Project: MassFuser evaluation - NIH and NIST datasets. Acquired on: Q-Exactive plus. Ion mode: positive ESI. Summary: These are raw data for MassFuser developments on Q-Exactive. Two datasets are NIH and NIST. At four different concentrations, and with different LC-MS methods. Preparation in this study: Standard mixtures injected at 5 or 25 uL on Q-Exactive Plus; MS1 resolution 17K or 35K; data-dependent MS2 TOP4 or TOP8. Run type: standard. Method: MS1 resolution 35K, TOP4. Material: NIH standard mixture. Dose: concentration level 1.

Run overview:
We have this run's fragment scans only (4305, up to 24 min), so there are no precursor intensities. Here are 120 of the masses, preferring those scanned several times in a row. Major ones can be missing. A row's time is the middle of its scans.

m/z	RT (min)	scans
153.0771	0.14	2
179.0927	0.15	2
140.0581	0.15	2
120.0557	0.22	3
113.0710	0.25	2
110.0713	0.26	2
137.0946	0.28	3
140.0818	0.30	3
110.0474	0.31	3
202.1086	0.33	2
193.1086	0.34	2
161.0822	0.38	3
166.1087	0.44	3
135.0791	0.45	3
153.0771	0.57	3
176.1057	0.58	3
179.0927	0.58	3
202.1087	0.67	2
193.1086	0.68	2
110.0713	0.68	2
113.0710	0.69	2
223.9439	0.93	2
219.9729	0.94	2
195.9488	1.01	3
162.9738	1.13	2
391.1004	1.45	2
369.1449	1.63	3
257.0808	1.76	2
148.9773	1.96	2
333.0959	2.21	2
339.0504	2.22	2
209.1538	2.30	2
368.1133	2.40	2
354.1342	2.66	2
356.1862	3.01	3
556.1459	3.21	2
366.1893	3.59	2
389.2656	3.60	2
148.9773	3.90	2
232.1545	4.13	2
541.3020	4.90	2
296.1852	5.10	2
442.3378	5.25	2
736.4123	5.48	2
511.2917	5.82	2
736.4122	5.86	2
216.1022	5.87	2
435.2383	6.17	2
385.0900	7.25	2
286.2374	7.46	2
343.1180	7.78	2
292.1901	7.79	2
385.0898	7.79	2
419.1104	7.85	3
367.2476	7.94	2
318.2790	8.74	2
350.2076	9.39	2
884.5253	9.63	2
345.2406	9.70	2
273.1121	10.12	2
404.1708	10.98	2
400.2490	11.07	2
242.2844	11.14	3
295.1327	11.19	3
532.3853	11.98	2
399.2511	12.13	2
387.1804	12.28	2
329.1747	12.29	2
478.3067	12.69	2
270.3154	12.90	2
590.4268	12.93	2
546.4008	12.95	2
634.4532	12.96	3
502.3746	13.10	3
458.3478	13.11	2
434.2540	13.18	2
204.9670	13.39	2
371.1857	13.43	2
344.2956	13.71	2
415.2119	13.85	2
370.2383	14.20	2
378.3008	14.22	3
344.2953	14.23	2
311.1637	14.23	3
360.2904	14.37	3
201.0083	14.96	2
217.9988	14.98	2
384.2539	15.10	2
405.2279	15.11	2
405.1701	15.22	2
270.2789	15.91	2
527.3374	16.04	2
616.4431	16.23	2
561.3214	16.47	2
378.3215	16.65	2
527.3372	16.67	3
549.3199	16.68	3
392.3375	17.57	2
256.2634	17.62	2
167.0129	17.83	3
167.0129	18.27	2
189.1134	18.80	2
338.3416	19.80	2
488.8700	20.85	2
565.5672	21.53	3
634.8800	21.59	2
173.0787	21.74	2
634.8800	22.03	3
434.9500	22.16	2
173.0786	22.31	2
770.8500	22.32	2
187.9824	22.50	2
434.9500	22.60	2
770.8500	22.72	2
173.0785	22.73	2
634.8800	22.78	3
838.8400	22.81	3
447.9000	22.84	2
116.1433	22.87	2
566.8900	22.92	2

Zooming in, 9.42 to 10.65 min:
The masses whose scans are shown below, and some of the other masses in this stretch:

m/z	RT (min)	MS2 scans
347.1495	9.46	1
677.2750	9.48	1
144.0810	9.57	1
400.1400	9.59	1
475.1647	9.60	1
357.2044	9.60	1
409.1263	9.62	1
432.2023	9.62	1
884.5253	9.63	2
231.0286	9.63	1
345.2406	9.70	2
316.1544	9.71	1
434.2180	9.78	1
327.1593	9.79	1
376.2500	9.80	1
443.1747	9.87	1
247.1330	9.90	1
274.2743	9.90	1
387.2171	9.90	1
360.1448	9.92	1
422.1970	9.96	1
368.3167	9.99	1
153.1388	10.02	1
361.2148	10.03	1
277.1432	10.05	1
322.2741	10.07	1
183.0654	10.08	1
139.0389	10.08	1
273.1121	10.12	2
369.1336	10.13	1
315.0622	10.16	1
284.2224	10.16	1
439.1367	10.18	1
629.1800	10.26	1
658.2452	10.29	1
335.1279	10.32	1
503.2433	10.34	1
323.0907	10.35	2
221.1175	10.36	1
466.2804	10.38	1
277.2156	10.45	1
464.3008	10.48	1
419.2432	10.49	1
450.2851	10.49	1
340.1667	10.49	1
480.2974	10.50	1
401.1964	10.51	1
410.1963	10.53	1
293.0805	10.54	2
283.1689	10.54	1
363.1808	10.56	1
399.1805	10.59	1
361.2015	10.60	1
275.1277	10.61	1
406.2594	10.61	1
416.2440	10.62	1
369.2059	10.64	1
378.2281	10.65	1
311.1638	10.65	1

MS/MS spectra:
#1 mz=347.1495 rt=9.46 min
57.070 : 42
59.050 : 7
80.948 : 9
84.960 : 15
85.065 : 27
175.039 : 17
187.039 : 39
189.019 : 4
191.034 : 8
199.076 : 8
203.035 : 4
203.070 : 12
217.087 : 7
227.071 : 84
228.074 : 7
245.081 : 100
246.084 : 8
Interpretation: The ion is C19H23O6+. (p = 1.00). Likely class: Coumarins and derivatives.
Peaks:
57.070: C4H9+
59.050: C3H7O+
85.065: C5H9O+
175.039: C10H7O3+ (C9H16O3 lost)
187.039: C11H7O3+ (C8H16O3 lost)
191.034: C10H7O4+ (C9H16O2 lost)
199.076: C13H11O2+ (C6H12O4 lost)
203.035: C11H7O4+ (C8H16O2 lost)
203.070: C12H11O3+ (C7H12O3 lost)
217.087: C13H13O3+ (C6H10O3 lost)
227.071: C14H11O3+ (C5H12O3 lost)
245.081: C14H13O4+ (C5H10O2 lost)

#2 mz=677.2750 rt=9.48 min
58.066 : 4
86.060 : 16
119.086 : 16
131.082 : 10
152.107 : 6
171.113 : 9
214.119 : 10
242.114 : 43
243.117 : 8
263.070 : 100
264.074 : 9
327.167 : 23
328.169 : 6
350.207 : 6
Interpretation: Fragments with one fitting formula: 171.113 C8H15N2O2+, 152.107 C9H14NO+, 131.082 C5H11N2O2+, 119.086 C9H11+, 86.060 C4H8NO+. No formula scored well. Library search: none.

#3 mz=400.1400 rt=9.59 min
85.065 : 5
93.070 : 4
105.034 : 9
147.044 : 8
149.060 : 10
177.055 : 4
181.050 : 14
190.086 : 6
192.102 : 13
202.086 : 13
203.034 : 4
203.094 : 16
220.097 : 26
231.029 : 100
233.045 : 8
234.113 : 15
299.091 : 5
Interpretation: Ion formula probably C21H22NO7+. (p = 0.54).
Peaks:
85.065: C5H9O+
93.070: C7H9+
105.034: C7H5O+
147.044: C9H7O2+
149.060: C9H9O2+
177.055: C10H9O3+
181.050: C9H9O4+
190.086: C11H12NO2+
192.102: C11H14NO2+
202.086: C12H12NO2+ (C9H10O5 lost)
203.034: C11H7O4+ (C10H15NO3 lost)
203.094: C12H13NO2+•
220.097: C12H14NO3+ (C9H8O4 lost)
231.029: C12H7O5+ (C9H15NO2 lost)
233.045: C12H9O5+ (C9H13NO2 lost)
234.113: C13H16NO3+ (C8H6O4 lost)
299.091: C17H15O5+ (C4H7NO2 lost)

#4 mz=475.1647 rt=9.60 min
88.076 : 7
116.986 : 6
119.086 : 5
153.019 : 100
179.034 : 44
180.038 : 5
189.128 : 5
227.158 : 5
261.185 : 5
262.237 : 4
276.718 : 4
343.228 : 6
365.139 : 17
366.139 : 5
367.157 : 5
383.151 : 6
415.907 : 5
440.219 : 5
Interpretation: Fragments with one fitting formula: 119.086 C9H11+, 88.076 C4H10NO+. No formula scored well. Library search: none.

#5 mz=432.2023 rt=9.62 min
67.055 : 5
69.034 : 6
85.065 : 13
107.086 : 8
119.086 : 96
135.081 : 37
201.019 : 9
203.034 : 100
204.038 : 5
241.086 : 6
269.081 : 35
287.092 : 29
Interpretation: C23H30NO7+; most likely C23H26O7 as [M+NH4]+. No structure assigned. (p = 0.98).
Peaks:
67.055: C5H7+
69.034: C4H5O+
85.065: C5H9O+
107.086: C8H11+
119.086: C9H11+
135.081: C9H11O+
203.034: C11H7O4+
241.086: C15H13O3+ (C8H17NO4 lost)
269.081: C16H13O4+ (C7H17NO3 lost)
287.092: C16H15O5+ (C7H15NO2 lost)

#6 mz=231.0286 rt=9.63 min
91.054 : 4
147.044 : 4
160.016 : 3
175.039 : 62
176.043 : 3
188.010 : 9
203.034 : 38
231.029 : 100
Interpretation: The ion is C12H7O5+. (p = 1.00).
Peaks:
147.044: C9H7O2+ (C3O3 lost)
175.039: C10H7O3+ (C2O2 lost)
203.034: C11H7O4+ (CO lost)
231.029: C12H7O5+ (precursor)

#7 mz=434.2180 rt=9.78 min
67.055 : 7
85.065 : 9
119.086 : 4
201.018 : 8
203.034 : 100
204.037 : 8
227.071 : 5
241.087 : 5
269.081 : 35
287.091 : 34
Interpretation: C23H32NO7+; most likely C23H28O7 as [M+NH4]+. No structure assigned. (p = 0.99).
Peaks:
67.055: C5H7+
85.065: C5H9O+
119.086: C9H11+
203.034: C11H7O4+
227.071: C14H11O3+
241.087: C15H13O3+ (C8H19NO4 lost)
287.091: C16H15O5+ (C7H17NO2 lost)
Structure candidates for C23H28O7 [M+NH4]+, most likely first:
CCOC(C)(C)C(COc1c2occc2cc2ccc(=O)oc12)OC(=O)CC(C)C (in silico), p=0.17
none of these, p=0.83

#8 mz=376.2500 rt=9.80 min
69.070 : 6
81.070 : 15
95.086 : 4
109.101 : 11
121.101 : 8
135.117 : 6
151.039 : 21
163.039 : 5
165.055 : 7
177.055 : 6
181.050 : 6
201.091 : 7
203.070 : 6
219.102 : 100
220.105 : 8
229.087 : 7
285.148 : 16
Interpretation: Fragments with one fitting formula: 135.117 C10H15+, 121.101 C9H13+, 109.101 C8H13+, 81.070 C6H9+, 69.070 C5H9+. No formula scored well. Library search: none.

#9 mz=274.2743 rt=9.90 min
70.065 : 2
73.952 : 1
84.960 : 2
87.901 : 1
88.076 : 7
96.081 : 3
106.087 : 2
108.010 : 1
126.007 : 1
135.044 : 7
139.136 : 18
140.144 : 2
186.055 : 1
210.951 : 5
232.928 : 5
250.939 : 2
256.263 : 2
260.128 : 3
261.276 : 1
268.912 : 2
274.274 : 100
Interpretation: The ion is C16H36NO2+. (p = 0.95).
Peaks:
70.065: C4H8N+
88.076: C4H10NO+ (C12H26O lost)
96.081: C6H10N+
106.087: C4H12NO2+ (C12H24 lost)
140.144: C9H18N+
256.263: C16H34NO+ (H2O lost)
274.274: C16H36NO2+ (precursor)

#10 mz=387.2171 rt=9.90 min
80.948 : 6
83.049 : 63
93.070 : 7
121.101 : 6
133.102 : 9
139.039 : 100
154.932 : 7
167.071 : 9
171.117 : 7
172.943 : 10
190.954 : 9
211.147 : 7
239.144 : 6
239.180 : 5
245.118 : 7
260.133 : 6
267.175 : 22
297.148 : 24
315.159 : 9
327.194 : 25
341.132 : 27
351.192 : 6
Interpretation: Tentatively Nordeoxyverrucosidin, COc1cc(=O)oc(C(C)=CC(C)=CC(C)=CC2(C)OC(C)C3(C)OC23)c1C or a related isomer (C23H30O5, [M+H]+). (p = 0.60).
Peaks:
83.049: C5H7O+
93.070: C7H9+
121.101: C9H13+
133.102: C10H13+
139.039: C7H7O3+
167.071: C9H11O3+
171.117: C13H15+
239.144: C17H19O+ (C6H12O4 lost)
239.180: C18H23+ (C5H8O5 lost)
245.118: C15H17O3+ (C8H14O2 lost)
267.175: C19H23O+ (C4H8O4 lost)
297.148: C19H21O3+ (C4H10O2 lost)
315.159: C19H23O4+ (C4H8O lost)
Structure candidates for C23H30O5 [M+H]+, most likely first:
Nordeoxyverrucosidin, COc1cc(=O)oc(C(C)=CC(C)=CC(C)=CC2(C)OC(C)C3(C)OC23)c1C, p=0.40
COc1cc(=O)oc(C=CC=CC=CC(C)=CC2(C)OC(C)C(C)C2O)c1C (in silico), p=0.03
none of these, p=0.57

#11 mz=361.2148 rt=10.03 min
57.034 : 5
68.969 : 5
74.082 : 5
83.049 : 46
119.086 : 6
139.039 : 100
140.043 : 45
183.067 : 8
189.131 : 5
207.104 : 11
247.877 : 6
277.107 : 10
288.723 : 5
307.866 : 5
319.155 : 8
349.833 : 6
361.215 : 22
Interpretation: C20H34KO3+; most likely C20H34O3 as [M+K]+. No structure assigned. Another ion of the same compound would help confirm this. (p = 0.77).
Peaks:
57.034: C3H5O+
83.049: C5H7O+
119.086: C9H11+
139.039: C7H7O3+
361.215: C20H34KO3+ (precursor)

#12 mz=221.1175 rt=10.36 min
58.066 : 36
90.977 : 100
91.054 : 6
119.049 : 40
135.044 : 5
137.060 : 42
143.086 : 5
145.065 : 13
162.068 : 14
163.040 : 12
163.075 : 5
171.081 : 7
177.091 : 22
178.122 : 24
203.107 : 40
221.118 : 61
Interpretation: The ion is C13H17O3+. (p = 0.97).
Peaks:
91.054: C7H7+ (C6H10O3 lost)
119.049: C8H7O+ (C5H10O2 lost)
135.044: C8H7O2+ (C5H10O lost)
137.060: C8H9O2+ (C5H8O lost)
143.086: C11H11+ (C2H6O3 lost)
145.065: C10H9O+ (C3H8O2 lost)
162.068: C10H10O2+•
163.040: C9H7O3+ (C4H10 lost)
163.075: C10H11O2+ (C3H6O lost)
171.081: C12H11O+
177.091: C11H13O2+ (C2H4O lost)
203.107: C13H15O2+ (H2O lost)
221.118: C13H17O3+ (precursor)

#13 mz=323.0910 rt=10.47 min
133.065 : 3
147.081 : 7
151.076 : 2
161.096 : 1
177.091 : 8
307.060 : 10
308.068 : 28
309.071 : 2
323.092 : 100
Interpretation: Ion formula probably C19H15O5+. (p = 0.83).
Peaks:
133.065: C9H9O+ (C10H6O4 lost)
307.060: C18H11O5+ (CH4 lost)
308.068: C18H12O5+•
323.092: C19H15O5+ (precursor)

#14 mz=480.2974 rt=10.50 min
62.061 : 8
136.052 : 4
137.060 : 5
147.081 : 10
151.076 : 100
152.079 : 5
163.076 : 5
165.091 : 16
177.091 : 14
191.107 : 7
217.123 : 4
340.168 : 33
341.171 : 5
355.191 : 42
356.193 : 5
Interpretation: Ion formula probably C26H42NO7+. A better scan would help confirm this. (p = 0.60).
Peaks:
62.061: C2H8NO+
137.060: C8H9O2+
147.081: C10H11O+
151.076: C9H11O2+
163.076: C10H11O2+
165.091: C10H13O2+
177.091: C11H13O2+
191.107: C12H15O2+
217.123: C14H17O2+

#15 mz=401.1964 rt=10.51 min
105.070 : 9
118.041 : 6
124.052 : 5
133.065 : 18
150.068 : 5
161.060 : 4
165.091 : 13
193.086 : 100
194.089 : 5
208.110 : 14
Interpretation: [M+H-H2O]+ of 2-(4-Allyl-2,6-dimethoxyphenoxy)-1-(3,4,5-trimethoxyphenyl)-1-propanol (C23H30O7); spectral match. C=CCc1cc(OC)c(OC(C)C(O)c2cc(OC)c(OC)c(OC)c2)c(OC)c1.
Peaks:
105.070: C8H9+
133.065: C9H9O+
161.060: C10H9O2+
165.091: C10H13O2+
193.086: C11H13O3+
208.110: C12H16O3+•

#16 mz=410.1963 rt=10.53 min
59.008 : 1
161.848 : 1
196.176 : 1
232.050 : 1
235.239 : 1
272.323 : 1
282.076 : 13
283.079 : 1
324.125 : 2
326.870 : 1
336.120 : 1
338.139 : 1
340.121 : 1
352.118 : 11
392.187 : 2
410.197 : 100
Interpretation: Losses from the precursor: H2O to 392.187. Candidate ion formulas, none certain: C24H28NO5+, score 0.95. Top candidate: [M+H]+ of C24H27NO5. Assuming C24H28NO5+: assigned product ions: 392.187 C24H26NO4+, 352.118 C20H18NO5+, 338.139 C20H20NO4+, 324.125 C19H18NO4+, 282.076 C16H12NO4+. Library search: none.

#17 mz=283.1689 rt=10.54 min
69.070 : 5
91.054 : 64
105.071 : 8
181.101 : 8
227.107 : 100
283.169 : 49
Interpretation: The ion is C19H23O2+. (p = 1.00). Likely class: Stilbenes.
Peaks:
69.070: C5H9+
91.054: C7H7+ (C12H16O2 lost)
105.071: C8H9+ (C11H14O2 lost)
181.101: C14H13+ (C5H10O2 lost)
227.107: C15H15O2+ (C4H8 lost)
283.169: C19H23O2+ (precursor)

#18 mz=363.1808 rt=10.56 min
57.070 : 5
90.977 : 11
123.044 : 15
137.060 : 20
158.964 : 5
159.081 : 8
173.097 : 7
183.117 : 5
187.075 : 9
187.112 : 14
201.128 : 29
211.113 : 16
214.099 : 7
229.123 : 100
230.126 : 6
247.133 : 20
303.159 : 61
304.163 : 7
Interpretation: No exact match. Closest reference: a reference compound, CC(=O)OC1CCC(C)C2(C)C(OC(C)=O)c3c(C)coc3C(=O)C12 ([M+H]+ 349.1646), shifted by +14.0157 (+CH2). That gives C20H26O6 ([M+H]+). The formula is firmer than the structure.
Peaks:
123.044: C7H7O2+
137.060: C8H9O2+
159.081: C11H11O+
173.097: C12H13O+ (C8H14O5 lost)
183.117: C14H15+ (C6H12O6 lost)
187.075: C12H11O2+ (C8H16O4 lost)
187.112: C13H15O+ (C7H12O5 lost)
201.128: C14H17O+ (C6H10O5 lost)
211.113: C15H15O+ (C5H12O5 lost)
229.123: C15H17O2+ (C5H10O4 lost)
247.133: C15H19O3+ (C5H8O3 lost)
303.159: C18H23O4+ (C2H4O2 lost)

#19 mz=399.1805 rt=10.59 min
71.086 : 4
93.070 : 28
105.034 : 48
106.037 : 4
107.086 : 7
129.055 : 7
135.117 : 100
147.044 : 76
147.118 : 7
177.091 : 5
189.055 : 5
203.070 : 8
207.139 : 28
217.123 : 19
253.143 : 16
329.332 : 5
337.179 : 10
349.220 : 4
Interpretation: The ion is best explained as C23H27O6+.
Peaks:
71.086: C5H11+
93.070: C7H9+
105.034: C7H5O+
107.086: C8H11+
129.055: C6H9O3+
135.117: C10H15+
147.044: C9H7O2+
147.118: C11H15+
177.091: C11H13O2+
189.055: C11H9O3+
203.070: C12H11O3+ (C11H16O3 lost)
207.139: C13H19O2+ (C10H8O4 lost)
217.123: C14H17O2+ (C9H10O4 lost)
253.143: C14H21O4+ (C9H6O2 lost)
337.179: C22H25O3+ (CH2O3 lost)

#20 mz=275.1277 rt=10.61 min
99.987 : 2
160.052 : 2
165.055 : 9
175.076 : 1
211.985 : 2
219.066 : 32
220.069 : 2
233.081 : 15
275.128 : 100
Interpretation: The ion is C16H19O4+. (p = 1.00).
Peaks:
165.055: C9H9O3+ (C7H10O lost)
175.076: C11H11O2+ (C5H8O2 lost)
219.066: C12H11O4+ (C4H8 lost)
233.081: C13H13O4+ (C3H6 lost)
275.128: C16H19O4+ (precursor)

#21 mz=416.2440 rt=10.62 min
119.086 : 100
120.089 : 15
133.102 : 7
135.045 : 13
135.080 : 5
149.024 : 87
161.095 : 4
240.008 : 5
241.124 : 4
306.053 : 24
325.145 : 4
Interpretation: Fragments with one fitting formula: 133.102 C10H13+, 119.086 C9H11+. No formula scored well. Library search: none.

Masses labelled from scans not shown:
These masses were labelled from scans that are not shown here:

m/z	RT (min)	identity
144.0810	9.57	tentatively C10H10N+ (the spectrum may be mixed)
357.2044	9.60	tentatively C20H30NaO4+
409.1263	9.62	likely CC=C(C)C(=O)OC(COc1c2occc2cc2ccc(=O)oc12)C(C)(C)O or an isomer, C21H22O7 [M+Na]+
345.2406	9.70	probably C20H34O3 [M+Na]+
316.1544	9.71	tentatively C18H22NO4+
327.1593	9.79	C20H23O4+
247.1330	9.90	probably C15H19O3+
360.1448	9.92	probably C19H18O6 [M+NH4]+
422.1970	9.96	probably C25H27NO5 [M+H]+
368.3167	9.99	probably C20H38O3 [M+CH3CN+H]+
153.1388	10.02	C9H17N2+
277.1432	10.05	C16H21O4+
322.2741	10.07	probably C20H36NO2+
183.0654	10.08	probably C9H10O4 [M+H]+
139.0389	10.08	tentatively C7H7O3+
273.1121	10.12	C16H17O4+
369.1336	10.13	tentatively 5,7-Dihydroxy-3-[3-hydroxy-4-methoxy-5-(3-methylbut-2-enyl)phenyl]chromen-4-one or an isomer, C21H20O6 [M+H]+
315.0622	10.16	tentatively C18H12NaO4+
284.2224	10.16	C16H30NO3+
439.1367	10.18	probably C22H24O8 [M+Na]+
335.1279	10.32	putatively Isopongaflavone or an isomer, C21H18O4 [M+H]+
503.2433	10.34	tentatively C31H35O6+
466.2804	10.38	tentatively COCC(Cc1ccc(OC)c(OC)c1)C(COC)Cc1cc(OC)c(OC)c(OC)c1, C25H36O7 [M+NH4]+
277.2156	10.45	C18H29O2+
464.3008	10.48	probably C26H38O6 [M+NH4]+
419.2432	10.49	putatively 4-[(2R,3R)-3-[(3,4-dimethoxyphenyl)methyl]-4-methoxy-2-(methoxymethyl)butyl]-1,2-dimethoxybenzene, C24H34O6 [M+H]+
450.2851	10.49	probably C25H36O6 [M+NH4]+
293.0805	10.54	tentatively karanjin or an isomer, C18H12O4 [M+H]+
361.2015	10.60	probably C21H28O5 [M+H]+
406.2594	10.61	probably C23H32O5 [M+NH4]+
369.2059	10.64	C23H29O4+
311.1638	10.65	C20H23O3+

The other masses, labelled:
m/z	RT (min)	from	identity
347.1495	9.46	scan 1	C19H23O6+
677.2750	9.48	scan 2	unknown
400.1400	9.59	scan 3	tentatively C21H22NO7+
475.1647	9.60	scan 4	unknown
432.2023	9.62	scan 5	probably C23H26O7 [M+NH4]+
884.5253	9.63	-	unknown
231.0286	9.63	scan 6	C12H7O5+
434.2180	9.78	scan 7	probably C23H28O7 [M+NH4]+
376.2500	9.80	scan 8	unknown
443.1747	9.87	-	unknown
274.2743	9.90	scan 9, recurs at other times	C16H36NO2+ (perhaps background, or a peak's tail)
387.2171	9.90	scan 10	tentatively Nordeoxyverrucosidin or an isomer, C23H30O5 [M+H]+
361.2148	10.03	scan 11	probably C20H34O3 [M+K]+
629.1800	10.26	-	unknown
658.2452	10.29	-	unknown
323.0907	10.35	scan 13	tentatively C19H15O5+
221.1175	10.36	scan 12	C13H17O3+
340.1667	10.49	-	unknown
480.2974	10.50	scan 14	tentatively C26H42NO7+
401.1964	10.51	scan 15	putatively 2-(4-Allyl-2,6-dimethoxyphenoxy)-1-(3,4,5-trimethoxyphenyl)-1-propanol, C23H30O7 [M+H-H2O]+
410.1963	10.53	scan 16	unknown
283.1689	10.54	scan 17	C19H23O2+
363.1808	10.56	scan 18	probably C20H26O6 [M+H]+
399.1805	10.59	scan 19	C23H27O6+
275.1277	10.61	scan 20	C16H19O4+
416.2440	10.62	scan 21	unknown
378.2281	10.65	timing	probably [M+NH4]+ of the molecule that gives 361.2015 (C21H28O5)

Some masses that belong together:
- At 10.60 min, 2 masses probably come from one molecule, C21H28O5: 361.2015 [M+H]+ and 378.2281 [M+NH4]+.